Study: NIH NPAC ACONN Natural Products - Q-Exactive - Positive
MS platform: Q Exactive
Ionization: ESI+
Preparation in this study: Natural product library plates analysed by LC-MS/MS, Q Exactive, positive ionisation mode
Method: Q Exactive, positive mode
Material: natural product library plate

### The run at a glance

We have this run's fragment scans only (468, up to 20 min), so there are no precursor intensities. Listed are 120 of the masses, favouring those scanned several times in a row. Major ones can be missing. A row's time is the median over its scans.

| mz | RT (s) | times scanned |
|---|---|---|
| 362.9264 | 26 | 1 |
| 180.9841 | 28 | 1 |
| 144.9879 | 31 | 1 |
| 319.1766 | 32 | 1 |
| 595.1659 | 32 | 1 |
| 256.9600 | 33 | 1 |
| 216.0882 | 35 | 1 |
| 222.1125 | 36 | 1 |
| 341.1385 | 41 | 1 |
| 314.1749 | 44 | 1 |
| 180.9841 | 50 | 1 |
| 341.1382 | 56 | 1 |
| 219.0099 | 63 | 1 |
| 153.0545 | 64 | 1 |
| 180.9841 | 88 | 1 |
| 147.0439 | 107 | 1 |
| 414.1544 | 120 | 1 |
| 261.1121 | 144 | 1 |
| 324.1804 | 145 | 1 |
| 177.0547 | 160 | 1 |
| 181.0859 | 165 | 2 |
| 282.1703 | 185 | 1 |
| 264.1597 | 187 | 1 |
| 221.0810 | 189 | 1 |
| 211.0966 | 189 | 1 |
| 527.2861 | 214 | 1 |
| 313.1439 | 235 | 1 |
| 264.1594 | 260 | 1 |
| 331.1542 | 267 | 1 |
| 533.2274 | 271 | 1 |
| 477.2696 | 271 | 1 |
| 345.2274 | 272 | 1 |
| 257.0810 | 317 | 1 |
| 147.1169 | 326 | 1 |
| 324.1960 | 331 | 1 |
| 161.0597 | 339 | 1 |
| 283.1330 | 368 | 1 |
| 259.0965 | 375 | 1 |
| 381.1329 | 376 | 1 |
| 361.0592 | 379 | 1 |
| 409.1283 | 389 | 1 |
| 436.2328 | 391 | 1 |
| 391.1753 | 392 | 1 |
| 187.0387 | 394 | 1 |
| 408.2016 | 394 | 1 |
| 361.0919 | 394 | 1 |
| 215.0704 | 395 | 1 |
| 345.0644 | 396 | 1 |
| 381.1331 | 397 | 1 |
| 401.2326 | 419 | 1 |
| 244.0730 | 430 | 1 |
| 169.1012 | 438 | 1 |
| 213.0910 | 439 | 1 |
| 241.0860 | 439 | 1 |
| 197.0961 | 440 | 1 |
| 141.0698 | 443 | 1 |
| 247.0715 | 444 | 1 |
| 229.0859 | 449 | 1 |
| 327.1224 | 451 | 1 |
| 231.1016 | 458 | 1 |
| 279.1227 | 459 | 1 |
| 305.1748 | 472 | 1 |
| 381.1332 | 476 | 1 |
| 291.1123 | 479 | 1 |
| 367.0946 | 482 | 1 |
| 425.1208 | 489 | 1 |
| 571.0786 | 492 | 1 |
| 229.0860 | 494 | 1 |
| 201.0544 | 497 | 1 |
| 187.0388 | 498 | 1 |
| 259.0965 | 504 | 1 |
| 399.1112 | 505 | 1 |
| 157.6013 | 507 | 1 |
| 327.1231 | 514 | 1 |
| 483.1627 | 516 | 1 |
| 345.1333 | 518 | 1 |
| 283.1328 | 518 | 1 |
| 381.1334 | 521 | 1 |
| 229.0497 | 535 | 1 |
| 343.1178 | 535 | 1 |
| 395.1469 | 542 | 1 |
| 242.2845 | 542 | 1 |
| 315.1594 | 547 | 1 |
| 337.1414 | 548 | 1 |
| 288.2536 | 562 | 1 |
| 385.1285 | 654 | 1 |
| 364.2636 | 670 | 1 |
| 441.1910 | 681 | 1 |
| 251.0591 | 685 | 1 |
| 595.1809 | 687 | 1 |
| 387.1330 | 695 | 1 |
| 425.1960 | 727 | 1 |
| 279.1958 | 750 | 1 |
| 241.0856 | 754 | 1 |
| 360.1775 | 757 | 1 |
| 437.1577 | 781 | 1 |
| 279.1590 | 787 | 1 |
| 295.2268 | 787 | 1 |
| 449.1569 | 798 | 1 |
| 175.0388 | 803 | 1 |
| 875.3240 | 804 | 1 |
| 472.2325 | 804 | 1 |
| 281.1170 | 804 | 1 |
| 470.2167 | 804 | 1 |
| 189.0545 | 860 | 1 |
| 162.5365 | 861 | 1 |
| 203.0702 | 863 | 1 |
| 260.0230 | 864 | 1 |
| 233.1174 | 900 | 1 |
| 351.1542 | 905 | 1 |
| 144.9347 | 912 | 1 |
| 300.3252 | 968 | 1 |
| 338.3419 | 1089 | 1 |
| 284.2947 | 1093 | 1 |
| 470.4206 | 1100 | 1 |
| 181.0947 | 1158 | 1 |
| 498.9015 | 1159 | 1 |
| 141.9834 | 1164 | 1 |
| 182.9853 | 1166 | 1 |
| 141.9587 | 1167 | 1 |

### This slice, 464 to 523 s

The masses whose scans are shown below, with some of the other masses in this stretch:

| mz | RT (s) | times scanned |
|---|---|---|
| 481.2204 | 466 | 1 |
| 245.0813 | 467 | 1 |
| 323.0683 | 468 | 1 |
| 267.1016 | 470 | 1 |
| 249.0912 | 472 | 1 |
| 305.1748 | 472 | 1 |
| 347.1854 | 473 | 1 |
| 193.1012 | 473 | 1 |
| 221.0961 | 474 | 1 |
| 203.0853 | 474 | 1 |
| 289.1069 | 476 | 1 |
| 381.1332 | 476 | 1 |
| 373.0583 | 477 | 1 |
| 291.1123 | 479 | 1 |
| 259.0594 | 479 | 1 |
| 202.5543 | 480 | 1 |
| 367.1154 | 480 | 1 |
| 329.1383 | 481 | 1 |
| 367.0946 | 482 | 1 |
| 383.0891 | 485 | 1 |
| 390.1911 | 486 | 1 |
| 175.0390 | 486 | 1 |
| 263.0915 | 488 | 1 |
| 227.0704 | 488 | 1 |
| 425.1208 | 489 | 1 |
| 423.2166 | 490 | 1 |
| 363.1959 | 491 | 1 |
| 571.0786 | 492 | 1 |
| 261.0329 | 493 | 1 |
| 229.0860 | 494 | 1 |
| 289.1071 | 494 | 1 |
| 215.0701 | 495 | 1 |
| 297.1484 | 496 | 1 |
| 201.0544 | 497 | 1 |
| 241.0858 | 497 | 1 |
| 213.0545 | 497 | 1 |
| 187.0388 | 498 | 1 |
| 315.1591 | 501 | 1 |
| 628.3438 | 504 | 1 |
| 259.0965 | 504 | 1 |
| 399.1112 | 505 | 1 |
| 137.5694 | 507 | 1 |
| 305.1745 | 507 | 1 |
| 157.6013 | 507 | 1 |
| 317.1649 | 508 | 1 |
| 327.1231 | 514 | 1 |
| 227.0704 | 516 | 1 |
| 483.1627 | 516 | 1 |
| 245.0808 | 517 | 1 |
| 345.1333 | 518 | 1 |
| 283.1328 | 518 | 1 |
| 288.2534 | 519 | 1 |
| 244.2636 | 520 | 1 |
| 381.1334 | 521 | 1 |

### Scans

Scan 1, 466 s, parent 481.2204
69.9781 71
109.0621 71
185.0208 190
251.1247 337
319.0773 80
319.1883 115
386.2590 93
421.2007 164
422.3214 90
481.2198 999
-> Ranked ion formulas (unconfirmed): C26H34NaO7+, score 0.08. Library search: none.

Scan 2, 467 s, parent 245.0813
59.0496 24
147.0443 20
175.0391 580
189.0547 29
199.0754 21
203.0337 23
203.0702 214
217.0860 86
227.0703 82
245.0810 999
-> C14H13O4+; most likely C14H12O4 as [M+H]+. No structure assigned. Estimated probability 0.71.
Peak assignments:
  245.0810 precursor
  227.0703 C14H11O3+ loss of H2O
  217.0860 C13H13O3+ loss of CO
  203.0702 C12H11O3+ loss of C2H2O
  189.0547 C11H9O3+ loss of C3H4O
  175.0391 C10H7O3+ loss of C4H6O
  59.0496 C3H7O+ loss of C11H6O3

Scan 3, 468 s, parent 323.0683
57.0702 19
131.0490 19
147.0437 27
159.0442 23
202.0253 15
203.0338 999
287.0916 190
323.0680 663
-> Tentatively CC(C)(Cl)C(O)COc1c2ccoc2cc2oc(=O)ccc12 (C16H15ClO5, [M+H]+). Estimated probability 0.55.
Ranked candidates for C16H15ClO5 [M+H]+:
  55% CC(C)(Cl)C(O)COc1c2ccoc2cc2oc(=O)ccc12
  3% CC(C)(Cl)C(O)COc1coc2cc3oc(=O)ccc3cc12 (in silico)
  42% none of these
Peak assignments:
  323.0680 precursor
  287.0916 C16H15O5+ loss of HCl
  203.0338 C11H7O4+ loss of C5H9ClO

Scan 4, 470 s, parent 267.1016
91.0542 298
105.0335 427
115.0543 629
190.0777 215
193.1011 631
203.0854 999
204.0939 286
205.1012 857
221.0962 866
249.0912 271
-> Ion formula C17H15O3+; adduct and structure open. Estimated probability 1.00.
Peak assignments:
  249.0912 C17H13O2+ loss of H2O
  221.0962 C16H13O+ loss of CH2O2
  205.1012 C16H13+ loss of CH2O3
  204.0939 C16H12+•
  203.0854 C16H11+ loss of CH2O2 + H2O
  193.1011 C15H13+ loss of C2H2O3
  190.0777 C15H10+•
  115.0543 C9H7+ loss of C8H8O3
  105.0335 C7H5O+ loss of C10H10O2
  91.0542 C7H7+ loss of C10H8O3

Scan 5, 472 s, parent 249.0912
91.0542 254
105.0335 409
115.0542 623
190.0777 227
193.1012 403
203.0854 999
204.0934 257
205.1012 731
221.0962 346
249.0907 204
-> Ion formula C17H13O2+; adduct and structure open. Estimated probability 0.99.
Peak assignments:
  249.0907 precursor
  221.0962 C16H13O+ loss of CO
  205.1012 C16H13+ loss of CO2
  204.0934 C16H12+•
  203.0854 C16H11+ loss of CH2O2
  193.1012 C15H13+ loss of C2O2
  190.0777 C15H10+•
  115.0542 C9H7+ loss of C8H6O2
  105.0335 C7H5O+ loss of C10H8O
  91.0542 C7H7+ loss of C10H6O2

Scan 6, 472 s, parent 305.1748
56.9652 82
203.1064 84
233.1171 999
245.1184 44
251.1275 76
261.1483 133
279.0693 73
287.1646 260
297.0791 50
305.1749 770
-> Ion formula C18H25O4+; adduct and structure open. Estimated probability 1.00.
Peak assignments:
  305.1749 precursor
  287.1646 C18H23O3+ loss of H2O
  261.1483 C16H21O3+ loss of C2H4O
  251.1275 C14H19O4+ loss of C4H6
  233.1171 C14H17O3+ loss of C4H8O
  203.1064 C13H15O2+ loss of C5H10O2

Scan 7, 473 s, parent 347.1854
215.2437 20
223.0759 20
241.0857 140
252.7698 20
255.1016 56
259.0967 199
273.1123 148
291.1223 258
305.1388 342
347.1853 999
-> [M+H]+, C20H26O5, C=CC(C)(C)c1cc2cc(CC(O)C(C)(C)O)c(OC)cc2oc1=O, Swietenocoumarin I [level 2]. (Phenylpropanoids and polyketides > Coumarins and derivatives).
Peak assignments:
  347.1853 precursor
  305.1388 C17H21O5+ loss of C3H6
  291.1223 C16H19O5+ loss of C4H8
  273.1123 C16H17O4+ loss of C4H10O
  259.0967 C15H15O4+ loss of C5H12O

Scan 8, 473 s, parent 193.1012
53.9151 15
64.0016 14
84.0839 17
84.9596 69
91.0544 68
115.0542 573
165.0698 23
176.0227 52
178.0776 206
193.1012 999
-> Ion formula C15H13+; adduct and structure open. Estimated probability 1.00.
Peak assignments:
  193.1012 precursor
  178.0776 C14H10+•
  165.0698 C13H9+ loss of C2H4
  115.0542 C9H7+ loss of C6H6
  91.0544 C7H7+ loss of C8H6

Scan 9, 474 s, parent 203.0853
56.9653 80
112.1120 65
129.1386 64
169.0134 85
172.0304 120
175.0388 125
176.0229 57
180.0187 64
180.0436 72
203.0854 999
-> Ion formula C16H11+; adduct and structure open. Another ion of the same compound would help confirm this.

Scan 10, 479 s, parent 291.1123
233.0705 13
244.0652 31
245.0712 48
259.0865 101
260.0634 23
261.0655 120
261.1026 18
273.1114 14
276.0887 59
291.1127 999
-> Tentative composition C18H15N2O2+. Estimated probability 0.56.
Peak assignments:
  291.1127 precursor
  276.0887 C17H12N2O2+•
  261.1026 C17H13N2O+ loss of CH2O
  261.0655 C16H9N2O2+ loss of C2H6
  259.0865 C17H11N2O+ loss of CH4O
  245.0712 C16H9N2O+ loss of C2H6O
  233.0705 C15H9N2O+ loss of C3H6O

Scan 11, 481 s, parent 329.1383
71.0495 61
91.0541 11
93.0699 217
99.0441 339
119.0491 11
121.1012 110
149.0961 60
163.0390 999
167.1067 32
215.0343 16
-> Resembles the [M+H]+ spectrum of 7-[(E)-3-methyl-4-(4-methyl-5-oxo-2H-furan-2-yl)but-2-enoxy]chromen-2-one (CC(=CCOc1ccc2ccc(=O)oc2c1)CC1C=C(C)C(=O)O1, m/z 327.1227); the precursor differs by +H2. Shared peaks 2, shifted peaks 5. Ion C19H21O5+, neutral C19H20O5. Suggests two more hydrogens (a reduced form). The formula is firmer than the structure.
Peak assignments:
  163.0390 C9H7O3+ loss of C10H14O2
  149.0961 C10H13O+ loss of C9H8O4
  121.1012 C9H13+
  119.0491 C8H7O+
  99.0441 C5H7O2+
  93.0699 C7H9+
  91.0541 C7H7+
  71.0495 C4H7O+

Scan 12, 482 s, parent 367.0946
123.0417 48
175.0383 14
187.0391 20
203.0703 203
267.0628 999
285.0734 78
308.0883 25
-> Comes out with scan 11, and together they fit one molecule, C19H20O5, as [M+H]+ there and [M+K]+ here. The ion is then C19H20KO5+.
Peak assignments:
  267.0628 C11H16KO5+ loss of C8H4
  203.0703 C12H11O3+ loss of C7H9KO2

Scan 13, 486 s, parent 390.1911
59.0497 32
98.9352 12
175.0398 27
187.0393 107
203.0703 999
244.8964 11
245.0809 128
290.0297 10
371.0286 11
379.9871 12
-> Ion formula C21H28NO6+; adduct and structure open. Estimated probability 1.00. Likely class: Coumarins and derivatives.
Peak assignments:
  245.0809 C14H13O4+ loss of C7H15NO2
  203.0703 C12H11O3+ loss of C9H17NO3
  187.0393 C11H7O3+

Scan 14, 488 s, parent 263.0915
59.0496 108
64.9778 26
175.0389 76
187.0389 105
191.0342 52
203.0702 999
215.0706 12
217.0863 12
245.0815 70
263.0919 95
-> C14H15O5+; most likely C14H14O5 as [M+H]+. No structure assigned. Estimated probability 0.97. Likely class: Coumarins and derivatives.
Peak assignments:
  263.0919 precursor
  245.0815 C14H13O4+ loss of H2O
  203.0702 C12H11O3+ loss of C2H4O2
  191.0342 C10H7O4+ loss of C4H8O
  187.0389 C11H7O3+ loss of C3H8O2
  175.0389 C10H7O3+ loss of C4H8O2
  59.0496 C3H7O+

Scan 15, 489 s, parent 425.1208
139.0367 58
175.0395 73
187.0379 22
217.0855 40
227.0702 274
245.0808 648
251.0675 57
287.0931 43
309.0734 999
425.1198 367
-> C21H22NaO8+; most likely C21H22O8 as [M+Na]+. No structure assigned. Estimated probability 0.99.
Ranked candidates for C21H22O8 [M+Na]+:
  45% CC(=O)OC1C(OC(=O)C2(C)OC2C)c2c(ccc3ccc(=O)oc23)OC1(C)C
  4% 3'-Epoxyangeloyloxy-4'-acetoxy-3',4'-dihydroseselin, CC(=O)OC1c2c(ccc3ccc(=O)oc23)OC(C)(C)C1OC(=O)C1(C)OC1C
  51% none of these
Peak assignments:
  425.1198 precursor
  309.0734 C16H14NaO5+ loss of C5H8O3
  251.0675 C14H12NaO3+ loss of C7H10O5
  245.0808 C14H13O4+ loss of C7H9NaO4
  227.0702 C14H11O3+ loss of C7H11NaO5
  217.0855 C13H13O3+
  175.0395 C10H7O3+
  139.0367 C5H8NaO3+

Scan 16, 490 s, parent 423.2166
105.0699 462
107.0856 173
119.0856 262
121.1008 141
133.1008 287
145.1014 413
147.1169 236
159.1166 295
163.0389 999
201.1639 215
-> Ion formula C26H31O5+; adduct and structure open. Estimated probability 0.93.
Peak assignments:
  201.1639 C15H21+
  163.0389 C9H7O3+
  159.1166 C12H15+
  147.1169 C11H15+
  145.1014 C11H13+
  133.1008 C10H13+
  121.1008 C9H13+
  119.0856 C9H11+
  107.0856 C8H11+
  105.0699 C8H9+

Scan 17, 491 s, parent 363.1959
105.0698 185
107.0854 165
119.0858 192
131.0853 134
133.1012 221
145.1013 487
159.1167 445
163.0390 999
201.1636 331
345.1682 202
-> Ion formula C24H27O3+; adduct and structure open. Estimated probability 0.99.
Peak assignments:
  201.1636 C15H21+ loss of C9H6O3
  163.0390 C9H7O3+
  159.1167 C12H15+
  145.1013 C11H13+
  133.1012 C10H13+
  131.0853 C10H11+
  119.0858 C9H11+
  107.0854 C8H11+
  105.0698 C8H9+

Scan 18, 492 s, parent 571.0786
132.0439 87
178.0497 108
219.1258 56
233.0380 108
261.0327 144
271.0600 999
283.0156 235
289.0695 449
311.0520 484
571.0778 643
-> [M+Na]+ of C27H20N2O9S; a weak lead is Aurantioemestrin, COc1ccc(C(=O)OC2C=COC=C3C=C4C(=O)N(C)C(=S)C(=O)N4C32)cc1Oc1cc(C=O)ccc1O or something close to it. Estimated probability 0.51. Likely class: Benzene and substituted derivatives.
Peak assignments:
  571.0778 precursor
  178.0497 C9H8NO3+
  132.0439 C8H6NO+

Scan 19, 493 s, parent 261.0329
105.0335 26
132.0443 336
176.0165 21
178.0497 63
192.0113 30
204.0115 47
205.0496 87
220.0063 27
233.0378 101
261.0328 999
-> Ion formula C12H9N2O3S+; adduct and structure open. Estimated probability 0.97.
Peak assignments:
  261.0328 precursor
  233.0378 C11H9N2O2S+ loss of CO
  220.0063 C10H6NO3S+ loss of C2H3N
  204.0115 C10H6NO2S+ loss of C2H3NO
  192.0113 C9H6NO2S+ loss of C3H3NO
  176.0165 C9H6NOS+ loss of C3H3NO2
  132.0443 C8H6NO+ loss of C4H3NO2S
  105.0335 C7H5O+ loss of C5H4N2O2S

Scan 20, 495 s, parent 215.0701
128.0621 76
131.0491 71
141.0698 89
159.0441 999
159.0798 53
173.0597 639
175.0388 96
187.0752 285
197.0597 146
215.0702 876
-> Ion formula C13H11O3+; adduct and structure open. Estimated probability 0.99.
Peak assignments:
  215.0702 precursor
  197.0597 C13H9O2+ loss of H2O
  187.0752 C12H11O2+ loss of CO
  175.0388 C10H7O3+ loss of C3H4
  173.0597 C11H9O2+ loss of C2H2O
  159.0798 C11H11O+ loss of C2O2
  159.0441 C10H7O2+ loss of C3H4O
  141.0698 C11H9+ loss of C2H2O3
  131.0491 C9H7O+ loss of C4H4O2

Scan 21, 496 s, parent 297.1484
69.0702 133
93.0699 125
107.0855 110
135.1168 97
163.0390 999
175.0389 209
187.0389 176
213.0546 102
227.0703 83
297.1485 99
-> Ion formula C19H21O3+; adduct and structure open. Estimated probability 1.00. Likely class: Prenol lipids.
Ranked candidates for C19H22O4 [M+H-H2O]+:
  19% Anisocoumarin h, CC(C)=CC(O)CC(C)=CCOc1ccc2ccc(=O)oc2c1
  19% 7-(4-hydroxy-3,7-dimethylocta-2,6-dienoxy)chromen-2-one, CC(C)=CCC(O)C(C)=CCOc1ccc2ccc(=O)oc2c1
  9% CC(C)=CCCC(=CCOc1ccc2ccc(=O)oc2c1)CO (in silico)
  4% C=C(C)C(O)CCC(C)=CCOc1ccc2ccc(=O)oc2c1
  4% CC(=CCOc1ccc2ccc(=O)oc2c1)CC=CC(C)(C)O
  45% none of these
Peak assignments:
  297.1485 precursor
  227.0703 C14H11O3+ loss of C5H10
  213.0546 C13H9O3+ loss of C6H12
  187.0389 C11H7O3+ loss of C8H14
  175.0389 C10H7O3+ loss of C9H14
  163.0390 C9H7O3+ loss of C10H14
  135.1168 C10H15+ loss of C9H6O3
  107.0855 C8H11+ loss of C11H10O3
  93.0699 C7H9+
  69.0702 C5H9+

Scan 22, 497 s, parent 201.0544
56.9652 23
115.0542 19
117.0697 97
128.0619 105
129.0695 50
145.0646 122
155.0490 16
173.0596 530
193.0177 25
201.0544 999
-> Ion formula C12H9O3+; adduct and structure open. Estimated probability 1.00.
Peak assignments:
  201.0544 precursor
  173.0596 C11H9O2+ loss of CO
  145.0646 C10H9O+ loss of C2O2
  129.0695 C10H9+ loss of C2O3
  128.0619 C10H8+•
  117.0697 C9H9+ loss of C3O3

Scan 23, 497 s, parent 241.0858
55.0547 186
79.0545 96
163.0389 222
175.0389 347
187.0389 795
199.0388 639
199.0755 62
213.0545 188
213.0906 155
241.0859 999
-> Ion formula C15H13O3+; adduct and structure open. Estimated probability 0.99. Likely class: Coumarins and derivatives.
Peak assignments:
  241.0859 precursor
  213.0906 C14H13O2+ loss of CO
  213.0545 C13H9O3+ loss of C2H4
  199.0755 C13H11O2+ loss of C2H2O
  199.0388 C12H7O3+ loss of C3H6
  187.0389 C11H7O3+ loss of C4H6
  175.0389 C10H7O3+ loss of C5H6
  163.0389 C9H7O3+ loss of C6H6
  79.0545 C6H7+ loss of C9H6O3
  55.0547 C4H7+ loss of C11H6O3

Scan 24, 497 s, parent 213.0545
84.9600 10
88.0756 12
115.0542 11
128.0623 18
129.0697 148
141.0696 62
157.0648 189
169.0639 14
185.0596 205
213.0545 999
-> Ion formula C13H9O3+; adduct and structure open. Estimated probability 1.00.
Peak assignments:
  213.0545 precursor
  185.0596 C12H9O2+ loss of CO
  169.0639 C12H9O+ loss of CO2
  157.0648 C11H9O+ loss of C2O2
  141.0696 C11H9+ loss of C2O3
  129.0697 C10H9+ loss of C3O3
  115.0542 C9H7+ loss of C4H2O3

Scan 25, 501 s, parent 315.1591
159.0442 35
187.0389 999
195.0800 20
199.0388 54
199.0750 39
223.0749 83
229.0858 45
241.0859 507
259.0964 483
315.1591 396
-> Putatively 2-(2-hydroxypropan-2-yl)-9-(3-methylbut-2-enyl)-2,3-dihydrofuro[3,2-g]chromen-7-one (C19H22O4, [M+H]+): CC(C)=CCc1c2c(cc3ccc(=O)oc13)CC(C(C)(C)O)O2.
Peak assignments:
  315.1591 precursor
  259.0964 C15H15O4+ (*Cc1c2c(cc3ccc(=O)oc13)CC(C(C)(C)O)O2)
  241.0859 C15H13O3+ loss of C4H10O
  229.0858 C14H13O3+ loss of C5H10O
  187.0389 C11H7O3+ loss of C8H16O

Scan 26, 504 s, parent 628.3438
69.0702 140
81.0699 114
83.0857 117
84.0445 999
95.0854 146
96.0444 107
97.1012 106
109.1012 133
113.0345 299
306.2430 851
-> Small ions: 113.0345 C4H5N2O2+, 109.1012 C8H13+, 97.1012 C7H13+, 96.0444 C5H6NO+, 95.0854 C7H11+, 84.0445 C4H6NO+, 83.0857 C6H11+, 81.0699 C6H9+, 69.0702 C5H9+. Often a marker: 84.0445 (glutamate or glutamine fragment); isomers are possible. Ranked ion formulas (unconfirmed): C30H50N3O11+, score 0.11. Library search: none.

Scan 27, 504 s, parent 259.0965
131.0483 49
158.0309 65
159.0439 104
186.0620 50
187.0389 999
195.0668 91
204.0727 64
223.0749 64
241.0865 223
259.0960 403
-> Ion formula C15H15O4+; adduct and structure open. Another ion of the same compound would help confirm this. Estimated probability 0.94.
Peak assignments:
  259.0960 precursor
  241.0865 C15H13O3+ loss of H2O
  223.0749 C15H11O2+ loss of 2 H2O
  187.0389 C11H7O3+ loss of C4H8O
  159.0439 C10H7O2+ loss of C5H8O2
  131.0483 C9H7O+ loss of C6H8O3

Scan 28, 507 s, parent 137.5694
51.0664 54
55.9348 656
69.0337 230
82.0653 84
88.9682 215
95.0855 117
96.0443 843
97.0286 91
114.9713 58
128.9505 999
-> Formula: undetermined. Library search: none.

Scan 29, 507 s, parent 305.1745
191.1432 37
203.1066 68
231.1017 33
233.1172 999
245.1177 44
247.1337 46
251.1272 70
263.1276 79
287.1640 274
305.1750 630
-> Ion formula C18H25O4+; adduct and structure open. Estimated probability 1.00.
Peak assignments:
  305.1750 precursor
  287.1640 C18H23O3+ loss of H2O
  263.1276 C15H19O4+ loss of C3H6
  251.1272 C14H19O4+ loss of C4H6
  247.1337 C15H19O3+ loss of C3H6O
  245.1177 C15H17O3+ loss of C3H8O
  233.1172 C14H17O3+ loss of C4H8O
  203.1066 C13H15O2+ loss of C5H10O2

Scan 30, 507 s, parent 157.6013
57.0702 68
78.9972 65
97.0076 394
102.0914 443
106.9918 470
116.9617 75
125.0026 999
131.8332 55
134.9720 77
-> Formula: undetermined. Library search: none.

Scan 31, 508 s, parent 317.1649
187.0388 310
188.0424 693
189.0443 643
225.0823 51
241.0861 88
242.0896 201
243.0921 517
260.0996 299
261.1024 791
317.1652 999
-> Tentative composition C21H21N2O+. Estimated probability 0.71.
Peak assignments:
  317.1652 precursor
  261.1024 C17H13N2O+ loss of C4H8
  243.0921 C17H11N2+ loss of C4H10O

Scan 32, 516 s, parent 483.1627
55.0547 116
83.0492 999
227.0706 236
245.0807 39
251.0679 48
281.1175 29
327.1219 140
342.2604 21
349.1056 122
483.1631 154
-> Ranked ion formulas (unconfirmed): C24H28NaO9+, score 0.69; C21H32KO10+, score 0.10. The first would be C24H28O9 as [M+Na]+. If C24H28NaO9+: fragment formulas: 349.1056 C19H18NaO5+, 327.1219 C19H19O5+, 251.0679 C14H12NaO3+, 227.0706 C14H11O3+, 83.0492 C5H7O+, 55.0547 C4H7+. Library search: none.

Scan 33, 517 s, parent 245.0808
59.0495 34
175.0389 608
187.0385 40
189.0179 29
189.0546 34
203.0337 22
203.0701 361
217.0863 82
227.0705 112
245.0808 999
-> C14H13O4+; most likely C14H12O4 as [M+H]+. No structure assigned. Estimated probability 0.71. Likely class: Coumarins and derivatives.
Peak assignments:
  245.0808 precursor
  227.0705 C14H11O3+ loss of H2O
  217.0863 C13H13O3+ loss of CO
  203.0701 C12H11O3+ loss of C2H2O
  189.0546 C11H9O3+ loss of C3H4O
  187.0385 C11H7O3+ loss of C3H6O
  175.0389 C10H7O3+ loss of C4H6O
  59.0495 C3H7O+ loss of C11H6O3

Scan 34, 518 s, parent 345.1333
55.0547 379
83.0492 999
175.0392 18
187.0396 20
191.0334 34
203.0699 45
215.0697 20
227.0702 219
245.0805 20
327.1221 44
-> [M+H]+ of Lasepitin (C19H20O6); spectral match. CC=C(C)C(=O)OC1c2c(ccc3ccc(=O)oc23)OC(C)(C)C1O Ambiguous: Isolaserpitin (CC=C(C)C(=O)OC1C(O)c2c(ccc3ccc(=O)oc23)OC1(C)C) fits too.
Peak assignments:
  245.0805 C14H13O4+ loss of C5H8O2
  227.0702 C14H11O3+ loss of C5H10O3
  215.0697 C13H11O3+ loss of C6H10O3
  203.0699 C12H11O3+ loss of C7H10O3
  191.0334 C10H7O4+ loss of C9H14O2
  187.0396 C11H7O3+ loss of C8H14O3
  175.0392 C10H7O3+ loss of C9H14O3
  83.0492 C5H7O+
  55.0547 C4H7+

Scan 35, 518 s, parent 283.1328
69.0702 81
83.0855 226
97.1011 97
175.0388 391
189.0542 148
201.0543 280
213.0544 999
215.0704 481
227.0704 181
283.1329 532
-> Ion formula C18H19O3+; adduct and structure open. Estimated probability 0.99.
Peak assignments:
  283.1329 precursor
  227.0704 C14H11O3+ loss of C4H8
  215.0704 C13H11O3+ loss of C5H8
  213.0544 C13H9O3+ loss of C5H10
  201.0543 C12H9O3+ loss of C6H10
  189.0542 C11H9O3+ loss of C7H10
  175.0388 C10H7O3+ loss of C8H12
  97.1011 C7H13+ loss of C11H6O3
  83.0855 C6H11+
  69.0702 C5H9+

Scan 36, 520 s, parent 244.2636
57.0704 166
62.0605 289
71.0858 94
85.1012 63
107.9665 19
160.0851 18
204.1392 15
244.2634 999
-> Ion formula C15H34NO+; adduct and structure open. Estimated probability 1.00.
Peak assignments:
  244.2634 precursor
  85.1012 C6H13+ loss of C9H21NO
  71.0858 C5H11+ loss of C10H23NO
  62.0605 C2H8NO+ loss of C13H26
  57.0704 C4H9+ loss of C11H25NO

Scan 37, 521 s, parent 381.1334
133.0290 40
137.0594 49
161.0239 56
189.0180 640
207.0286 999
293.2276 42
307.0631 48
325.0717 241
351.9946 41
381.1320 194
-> Tentative composition C22H21O6+. Estimated probability 0.63.
Peak assignments:
  381.1320 precursor
  207.0286 C10H7O5+ loss of C12H14O
  161.0239 C9H5O3+
  137.0594 C8H9O2+

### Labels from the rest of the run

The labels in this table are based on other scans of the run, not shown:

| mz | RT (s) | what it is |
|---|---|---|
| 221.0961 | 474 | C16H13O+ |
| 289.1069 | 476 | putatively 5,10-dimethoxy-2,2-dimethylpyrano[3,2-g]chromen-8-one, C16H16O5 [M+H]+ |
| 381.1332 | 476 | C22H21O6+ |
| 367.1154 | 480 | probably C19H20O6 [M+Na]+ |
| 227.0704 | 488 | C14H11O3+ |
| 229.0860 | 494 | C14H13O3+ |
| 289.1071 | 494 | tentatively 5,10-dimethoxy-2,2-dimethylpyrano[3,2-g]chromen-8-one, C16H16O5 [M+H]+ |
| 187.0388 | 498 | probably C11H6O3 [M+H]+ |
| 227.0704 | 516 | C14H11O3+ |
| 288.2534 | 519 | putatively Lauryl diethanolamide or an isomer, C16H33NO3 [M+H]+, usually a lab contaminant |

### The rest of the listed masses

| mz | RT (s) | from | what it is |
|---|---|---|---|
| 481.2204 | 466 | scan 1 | no label |
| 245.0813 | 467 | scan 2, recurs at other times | probably C14H12O4 [M+H]+ (perhaps background, or a peak's tail) |
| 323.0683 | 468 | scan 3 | tentatively CC(C)(Cl)C(O)COc1c2ccoc2cc2oc(=O)ccc12, C16H15ClO5 [M+H]+ |
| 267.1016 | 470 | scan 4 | C17H15O3+ |
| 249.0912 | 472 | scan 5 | C17H13O2+ |
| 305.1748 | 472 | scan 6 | C18H25O4+ |
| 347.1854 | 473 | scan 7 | putatively Swietenocoumarin I, C20H26O5 [M+H]+ |
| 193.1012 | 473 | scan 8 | C15H13+ |
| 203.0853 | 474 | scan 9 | probably C16H11+ |
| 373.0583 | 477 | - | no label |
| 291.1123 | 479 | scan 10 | tentatively C18H15N2O2+ |
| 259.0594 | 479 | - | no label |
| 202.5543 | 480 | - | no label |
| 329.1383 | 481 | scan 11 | probably C19H20O5 [M+H]+ |
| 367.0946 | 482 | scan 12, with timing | probably [M+K]+ of the molecule that gives 329.1383 (C19H20O5) |
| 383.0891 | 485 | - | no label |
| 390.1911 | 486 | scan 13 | C21H28NO6+ |
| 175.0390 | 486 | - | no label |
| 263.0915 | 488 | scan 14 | probably C14H14O5 [M+H]+ |
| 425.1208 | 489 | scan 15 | probably C21H22O8 [M+Na]+ |
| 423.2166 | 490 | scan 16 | C26H31O5+ |
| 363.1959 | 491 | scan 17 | C24H27O3+ |
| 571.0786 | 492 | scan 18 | tentatively Aurantioemestrin or an isomer, C27H20N2O9S [M+Na]+ |
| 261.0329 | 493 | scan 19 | C12H9N2O3S+ |
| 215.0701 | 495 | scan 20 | C13H11O3+ |
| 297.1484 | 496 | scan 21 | C19H21O3+ |
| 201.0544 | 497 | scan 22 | C12H9O3+ |
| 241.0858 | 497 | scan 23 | C15H13O3+ |
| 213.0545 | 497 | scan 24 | C13H9O3+ |
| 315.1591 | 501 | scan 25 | putatively 2-(2-hydroxypropan-2-yl)-9-(3-methylbut-2-enyl)-2,3-dihydrofuro[3,2-g]chromen-7-one, C19H22O4 [M+H]+ |
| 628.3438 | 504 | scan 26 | no label |
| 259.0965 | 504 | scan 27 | probably C15H15O4+ |
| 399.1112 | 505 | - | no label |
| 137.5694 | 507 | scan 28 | no label |
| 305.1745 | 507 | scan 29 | C18H25O4+ |
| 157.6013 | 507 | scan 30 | no label |
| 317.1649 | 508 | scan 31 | tentatively C21H21N2O+ |
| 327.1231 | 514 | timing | probably [M+H-H2O]+ of the molecule that gives 345.1333 (putatively Lasepitin or an isomer) |
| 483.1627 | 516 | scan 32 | no label |
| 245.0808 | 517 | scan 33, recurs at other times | probably C14H12O4 [M+H]+ (perhaps background, or a peak's tail) |
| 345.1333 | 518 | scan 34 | putatively Lasepitin or an isomer, C19H20O6 [M+H]+ |
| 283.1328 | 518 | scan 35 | C18H19O3+ |
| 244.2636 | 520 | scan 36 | C15H34NO+ |
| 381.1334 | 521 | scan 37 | tentatively C22H21O6+ |

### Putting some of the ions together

- At 481 s, 2 masses probably come from one molecule, C19H20O5: 329.1383 [M+H]+ and 367.0946 [M+K]+.
- At 518 s, 2 masses probably come from one molecule, putatively Lasepitin or an isomer (C19H20O6): 345.1333 [M+H]+ and 327.1231 [M+H-H2O]+.